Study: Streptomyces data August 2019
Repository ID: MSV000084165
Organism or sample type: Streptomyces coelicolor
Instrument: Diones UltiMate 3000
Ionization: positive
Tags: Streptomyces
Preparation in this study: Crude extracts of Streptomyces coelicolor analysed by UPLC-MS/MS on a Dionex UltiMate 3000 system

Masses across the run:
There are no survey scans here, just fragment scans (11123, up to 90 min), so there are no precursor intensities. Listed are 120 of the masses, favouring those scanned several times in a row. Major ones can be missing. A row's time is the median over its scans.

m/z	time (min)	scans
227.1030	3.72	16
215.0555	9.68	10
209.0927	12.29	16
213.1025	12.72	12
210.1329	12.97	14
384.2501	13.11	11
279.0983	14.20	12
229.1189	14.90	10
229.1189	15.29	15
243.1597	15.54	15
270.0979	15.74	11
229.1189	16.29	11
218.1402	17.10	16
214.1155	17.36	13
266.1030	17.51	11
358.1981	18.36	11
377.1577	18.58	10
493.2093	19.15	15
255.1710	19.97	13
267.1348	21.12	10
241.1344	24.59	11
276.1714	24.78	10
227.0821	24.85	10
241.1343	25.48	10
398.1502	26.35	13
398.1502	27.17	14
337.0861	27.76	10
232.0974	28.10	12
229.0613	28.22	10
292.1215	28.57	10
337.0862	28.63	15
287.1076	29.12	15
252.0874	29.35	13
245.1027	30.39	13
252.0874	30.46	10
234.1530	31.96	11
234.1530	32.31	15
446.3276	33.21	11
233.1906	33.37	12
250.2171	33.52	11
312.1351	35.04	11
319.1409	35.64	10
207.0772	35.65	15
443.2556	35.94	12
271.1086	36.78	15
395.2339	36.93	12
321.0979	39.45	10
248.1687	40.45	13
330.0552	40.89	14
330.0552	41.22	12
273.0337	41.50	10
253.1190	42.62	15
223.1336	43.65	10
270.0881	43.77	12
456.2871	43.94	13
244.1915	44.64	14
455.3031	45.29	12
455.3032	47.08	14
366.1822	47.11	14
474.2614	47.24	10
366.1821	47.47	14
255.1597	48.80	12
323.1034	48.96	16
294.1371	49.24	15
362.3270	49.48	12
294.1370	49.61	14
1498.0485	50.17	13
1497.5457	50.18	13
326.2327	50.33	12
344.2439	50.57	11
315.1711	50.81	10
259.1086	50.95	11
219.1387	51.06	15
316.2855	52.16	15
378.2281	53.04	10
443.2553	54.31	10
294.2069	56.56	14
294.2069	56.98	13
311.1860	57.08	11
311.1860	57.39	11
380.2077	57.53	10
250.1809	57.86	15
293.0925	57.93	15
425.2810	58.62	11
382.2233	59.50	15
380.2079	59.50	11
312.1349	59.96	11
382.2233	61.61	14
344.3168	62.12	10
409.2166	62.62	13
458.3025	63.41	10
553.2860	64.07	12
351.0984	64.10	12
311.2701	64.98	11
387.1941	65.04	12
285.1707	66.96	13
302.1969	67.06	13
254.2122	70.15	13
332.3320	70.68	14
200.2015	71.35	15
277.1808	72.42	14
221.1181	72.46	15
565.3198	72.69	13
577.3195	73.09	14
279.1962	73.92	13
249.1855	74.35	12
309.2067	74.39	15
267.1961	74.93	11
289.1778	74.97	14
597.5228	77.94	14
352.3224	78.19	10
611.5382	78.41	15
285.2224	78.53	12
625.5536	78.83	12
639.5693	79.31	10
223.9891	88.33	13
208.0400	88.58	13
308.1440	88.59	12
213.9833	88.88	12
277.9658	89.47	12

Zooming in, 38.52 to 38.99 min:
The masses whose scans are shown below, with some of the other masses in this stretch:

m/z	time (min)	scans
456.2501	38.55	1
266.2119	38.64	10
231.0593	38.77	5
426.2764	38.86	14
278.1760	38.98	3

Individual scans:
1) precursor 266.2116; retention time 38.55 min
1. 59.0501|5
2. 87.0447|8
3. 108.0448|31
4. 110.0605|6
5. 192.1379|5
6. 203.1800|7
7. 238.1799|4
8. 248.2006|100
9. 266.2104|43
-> C16H28NO2+; most likely C16H27NO2 as [M+H]+. No structure assigned.
Peak assignments: m/z 59.0501 C3H7O+ | m/z 87.0447 C4H7O2+ (C12H21N lost) | m/z 108.0448 C6H6NO+ (C10H22O lost) | m/z 110.0605 C6H8NO+ (C10H20O lost) | m/z 192.1379 C12H18NO+ (C4H10O lost) | m/z 203.1800 C15H23+ (CH5NO2 lost) | m/z 238.1799 C14H24NO2+ (C2H4 lost) | m/z 248.2006 C16H26NO+ (H2O lost) | m/z 266.2104 precursor

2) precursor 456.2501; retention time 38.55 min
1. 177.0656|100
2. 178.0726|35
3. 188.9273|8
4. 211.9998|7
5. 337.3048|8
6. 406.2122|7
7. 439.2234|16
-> Composition C25H34N3O5+; not identified further.
Peak assignments: m/z 177.0656 C9H9N2O2+ | m/z 406.2122 C24H28N3O3+ | m/z 439.2234 C25H31N2O5+ (NH3 lost)

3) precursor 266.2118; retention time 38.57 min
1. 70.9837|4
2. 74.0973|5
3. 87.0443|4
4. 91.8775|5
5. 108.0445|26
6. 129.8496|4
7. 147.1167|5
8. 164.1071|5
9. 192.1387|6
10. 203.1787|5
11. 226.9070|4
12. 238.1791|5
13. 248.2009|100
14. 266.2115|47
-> C16H28NO2+; most likely C16H27NO2 as [M+H]+. No structure assigned.
Peak assignments: m/z 74.0973 C4H12N+ (C12H16O2 lost) | m/z 87.0443 C4H7O2+ (C12H21N lost) | m/z 108.0445 C6H6NO+ (C10H22O lost) | m/z 147.1167 C11H15+ (C5H13NO2 lost) | m/z 164.1071 C10H14NO+ (C6H14O lost) | m/z 192.1387 C12H18NO+ (C4H10O lost) | m/z 203.1787 C15H23+ (CH5NO2 lost) | m/z 248.2009 C16H26NO+ (H2O lost) | m/z 266.2115 precursor

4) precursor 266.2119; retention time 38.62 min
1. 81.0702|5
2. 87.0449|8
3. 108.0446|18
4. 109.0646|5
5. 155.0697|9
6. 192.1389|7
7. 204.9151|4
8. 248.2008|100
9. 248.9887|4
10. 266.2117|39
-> C16H28NO2+; most likely C16H27NO2 as [M+H]+. No structure assigned.
Peak assignments: m/z 81.0702 C6H9+ (C10H19NO2 lost) | m/z 87.0449 C4H7O2+ (C12H21N lost) | m/z 108.0446 C6H6NO+ (C10H22O lost) | m/z 109.0646 C7H9O+ (C9H19NO lost) | m/z 192.1389 C12H18NO+ (C4H10O lost) | m/z 248.2008 C16H26NO+ (H2O lost) | m/z 266.2117 precursor

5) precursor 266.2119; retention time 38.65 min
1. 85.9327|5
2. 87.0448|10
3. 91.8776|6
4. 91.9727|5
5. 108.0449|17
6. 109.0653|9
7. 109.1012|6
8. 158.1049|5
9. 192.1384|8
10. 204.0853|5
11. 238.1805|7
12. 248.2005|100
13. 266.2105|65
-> C16H28NO2+; most likely C16H27NO2 as [M+H]+. No structure assigned.
Peak assignments: m/z 87.0448 C4H7O2+ (C12H21N lost) | m/z 108.0449 C6H6NO+ (C10H22O lost) | m/z 109.0653 C7H9O+ (C9H19NO lost) | m/z 109.1012 C8H13+ (C8H15NO2 lost) | m/z 192.1384 C12H18NO+ (C4H10O lost) | m/z 238.1805 C14H24NO2+ (C2H4 lost) | m/z 248.2005 C16H26NO+ (H2O lost) | m/z 266.2105 precursor

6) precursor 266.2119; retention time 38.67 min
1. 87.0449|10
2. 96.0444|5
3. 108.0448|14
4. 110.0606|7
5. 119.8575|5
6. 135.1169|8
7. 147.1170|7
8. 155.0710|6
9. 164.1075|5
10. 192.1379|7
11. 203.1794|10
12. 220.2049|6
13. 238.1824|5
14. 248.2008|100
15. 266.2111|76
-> C16H28NO2+; most likely C16H27NO2 as [M+H]+. No structure assigned.
Peak assignments: m/z 87.0449 C4H7O2+ (C12H21N lost) | m/z 96.0444 C5H6NO+ (C11H22O lost) | m/z 108.0448 C6H6NO+ (C10H22O lost) | m/z 110.0606 C6H8NO+ (C10H20O lost) | m/z 135.1169 C10H15+ (C6H13NO2 lost) | m/z 147.1170 C11H15+ (C5H13NO2 lost) | m/z 164.1075 C10H14NO+ (C6H14O lost) | m/z 192.1379 C12H18NO+ (C4H10O lost) | m/z 203.1794 C15H23+ (CH5NO2 lost) | m/z 248.2008 C16H26NO+ (H2O lost) | m/z 266.2111 precursor

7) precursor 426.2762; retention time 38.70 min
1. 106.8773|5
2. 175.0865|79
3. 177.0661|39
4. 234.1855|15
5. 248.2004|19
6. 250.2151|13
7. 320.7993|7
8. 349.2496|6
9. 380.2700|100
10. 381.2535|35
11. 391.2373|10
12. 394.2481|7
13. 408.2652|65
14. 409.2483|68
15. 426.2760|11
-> Composition C25H36N3O3+; not identified further.
Peak assignments: m/z 175.0865 C10H11N2O+ | m/z 177.0661 C9H9N2O2+ | m/z 234.1855 C15H24NO+ (C10H12N2O2 lost) | m/z 248.2004 C16H26NO+ (C9H10N2O2 lost) | m/z 349.2496 C20H33N2O3+ (C5H3N lost) | m/z 380.2700 C24H34N3O+ (CH2O2 lost) | m/z 381.2535 C24H33N2O2+ (CH3NO lost) | m/z 391.2373 C25H31N2O2+ (H2O + NH3 lost) | m/z 408.2652 C25H34N3O2+ (H2O lost) | m/z 409.2483 C25H33N2O3+ (NH3 lost) | m/z 426.2760 precursor

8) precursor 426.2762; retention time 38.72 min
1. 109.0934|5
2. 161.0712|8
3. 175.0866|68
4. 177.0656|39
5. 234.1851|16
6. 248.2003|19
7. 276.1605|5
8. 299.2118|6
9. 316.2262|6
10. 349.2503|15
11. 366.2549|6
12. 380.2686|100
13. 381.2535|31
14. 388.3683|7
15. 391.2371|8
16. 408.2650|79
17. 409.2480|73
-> Composition C25H36N3O3+; not identified further.
Peak assignments: m/z 161.0712 C9H9N2O+ | m/z 175.0866 C10H11N2O+ | m/z 177.0656 C9H9N2O2+ | m/z 234.1851 C15H24NO+ (C10H12N2O2 lost) | m/z 248.2003 C16H26NO+ (C9H10N2O2 lost) | m/z 276.1605 C16H22NO3+ (C9H14N2 lost) | m/z 299.2118 C19H27N2O+ (C6H9NO2 lost) | m/z 366.2549 C23H32N3O+ (C2H4O2 lost) | m/z 381.2535 C24H33N2O2+ (CH3NO lost) | m/z 408.2650 C25H34N3O2+ (H2O lost) | m/z 409.2480 C25H33N2O3+ (NH3 lost)

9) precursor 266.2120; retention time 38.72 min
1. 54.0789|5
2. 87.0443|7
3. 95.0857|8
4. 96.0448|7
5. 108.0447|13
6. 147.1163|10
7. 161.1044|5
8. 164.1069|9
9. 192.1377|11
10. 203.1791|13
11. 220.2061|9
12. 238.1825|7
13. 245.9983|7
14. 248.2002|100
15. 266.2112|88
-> C16H28NO2+; most likely C16H27NO2 as [M+H]+. No structure assigned.
Peak assignments: m/z 87.0443 C4H7O2+ (C12H21N lost) | m/z 95.0857 C7H11+ (C9H17NO2 lost) | m/z 96.0448 C5H6NO+ (C11H22O lost) | m/z 108.0447 C6H6NO+ (C10H22O lost) | m/z 147.1163 C11H15+ (C5H13NO2 lost) | m/z 164.1069 C10H14NO+ (C6H14O lost) | m/z 192.1377 C12H18NO+ (C4H10O lost) | m/z 203.1791 C15H23+ (CH5NO2 lost) | m/z 220.2061 C15H26N+ (CH2O2 lost) | m/z 248.2002 C16H26NO+ (H2O lost) | m/z 266.2112 precursor

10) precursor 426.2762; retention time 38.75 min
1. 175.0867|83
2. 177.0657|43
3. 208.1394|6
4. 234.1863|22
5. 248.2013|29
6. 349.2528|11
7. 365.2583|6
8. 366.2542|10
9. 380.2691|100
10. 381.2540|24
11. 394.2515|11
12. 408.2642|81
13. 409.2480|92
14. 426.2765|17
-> Composition C25H36N3O3+; not identified further.
Peak assignments: m/z 175.0867 C10H11N2O+ | m/z 177.0657 C9H9N2O2+ | m/z 234.1863 C15H24NO+ (C10H12N2O2 lost) | m/z 248.2013 C16H26NO+ (C9H10N2O2 lost) | m/z 365.2583 C24H33N2O+ (CH3NO2 lost) | m/z 366.2542 C23H32N3O+ (C2H4O2 lost) | m/z 380.2691 C24H34N3O+ (CH2O2 lost) | m/z 381.2540 C24H33N2O2+ (CH3NO lost) | m/z 408.2642 C25H34N3O2+ (H2O lost) | m/z 409.2480 C25H33N2O3+ (NH3 lost) | m/z 426.2765 precursor

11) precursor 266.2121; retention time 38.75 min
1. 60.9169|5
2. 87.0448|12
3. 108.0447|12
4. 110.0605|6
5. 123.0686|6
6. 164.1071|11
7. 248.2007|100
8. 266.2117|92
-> C16H28NO2+; most likely C16H27NO2 as [M+H]+. No structure assigned.
Peak assignments: m/z 87.0448 C4H7O2+ (C12H21N lost) | m/z 108.0447 C6H6NO+ (C10H22O lost) | m/z 110.0605 C6H8NO+ (C10H20O lost) | m/z 164.1071 C10H14NO+ (C6H14O lost) | m/z 248.2007 C16H26NO+ (H2O lost) | m/z 266.2117 precursor

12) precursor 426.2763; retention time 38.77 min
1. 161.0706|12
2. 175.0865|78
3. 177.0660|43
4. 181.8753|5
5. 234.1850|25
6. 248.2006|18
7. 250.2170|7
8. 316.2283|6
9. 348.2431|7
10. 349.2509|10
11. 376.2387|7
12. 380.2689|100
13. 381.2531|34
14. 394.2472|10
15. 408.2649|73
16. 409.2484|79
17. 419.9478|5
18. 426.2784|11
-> Composition C25H36N3O3+; not identified further.
Peak assignments: m/z 161.0706 C9H9N2O+ | m/z 175.0865 C10H11N2O+ | m/z 177.0660 C9H9N2O2+ | m/z 234.1850 C15H24NO+ (C10H12N2O2 lost) | m/z 248.2006 C16H26NO+ (C9H10N2O2 lost) | m/z 250.2170 C16H28NO+ (C9H8N2O2 lost) | m/z 316.2283 C20H30NO2+ (C5H6N2O lost) | m/z 348.2431 C23H30N3+ (C2H6O3 lost) | m/z 349.2509 C23H31N3+• | m/z 376.2387 C24H30N3O+ | m/z 381.2531 C24H33N2O2+ (CH3NO lost) | m/z 408.2649 C25H34N3O2+ (H2O lost) | m/z 409.2484 C25H33N2O3+ (NH3 lost) | m/z 426.2784 precursor

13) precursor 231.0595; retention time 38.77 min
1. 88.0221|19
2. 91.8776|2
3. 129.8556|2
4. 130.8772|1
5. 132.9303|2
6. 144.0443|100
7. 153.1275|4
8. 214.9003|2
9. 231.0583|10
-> C12H11N2OS+; most likely C12H10N2OS as [M+H]+. No structure assigned.
Peak assignments: m/z 88.0221 C3H6NS+ (C9H5NO lost) | m/z 144.0443 C9H6NO+ (C3H5NS lost) | m/z 231.0583 precursor

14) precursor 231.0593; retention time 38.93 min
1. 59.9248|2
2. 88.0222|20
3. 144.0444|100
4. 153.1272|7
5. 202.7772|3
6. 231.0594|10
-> C12H11N2OS+; most likely C12H10N2OS as [M+H]+. No structure assigned.
Peak assignments: m/z 88.0222 C3H6NS+ (C9H5NO lost) | m/z 144.0444 C9H6NO+ (C3H5NS lost) | m/z 231.0594 precursor

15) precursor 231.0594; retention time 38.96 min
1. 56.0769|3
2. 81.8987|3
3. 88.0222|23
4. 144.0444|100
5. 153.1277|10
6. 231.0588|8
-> C12H11N2OS+; most likely C12H10N2OS as [M+H]+. No structure assigned.
Peak assignments: m/z 88.0222 C3H6NS+ (C9H5NO lost) | m/z 144.0444 C9H6NO+ (C3H5NS lost) | m/z 231.0588 precursor

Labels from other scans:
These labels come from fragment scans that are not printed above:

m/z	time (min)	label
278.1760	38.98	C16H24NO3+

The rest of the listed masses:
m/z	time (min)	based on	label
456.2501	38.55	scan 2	C25H34N3O5+
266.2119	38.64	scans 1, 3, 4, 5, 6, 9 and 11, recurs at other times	probably C16H27NO2 [M+H]+ (perhaps background, or a peak's tail)
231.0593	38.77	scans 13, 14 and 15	probably C12H10N2OS [M+H]+
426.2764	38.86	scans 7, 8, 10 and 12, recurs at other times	C25H36N3O3+ (perhaps background, or a peak's tail)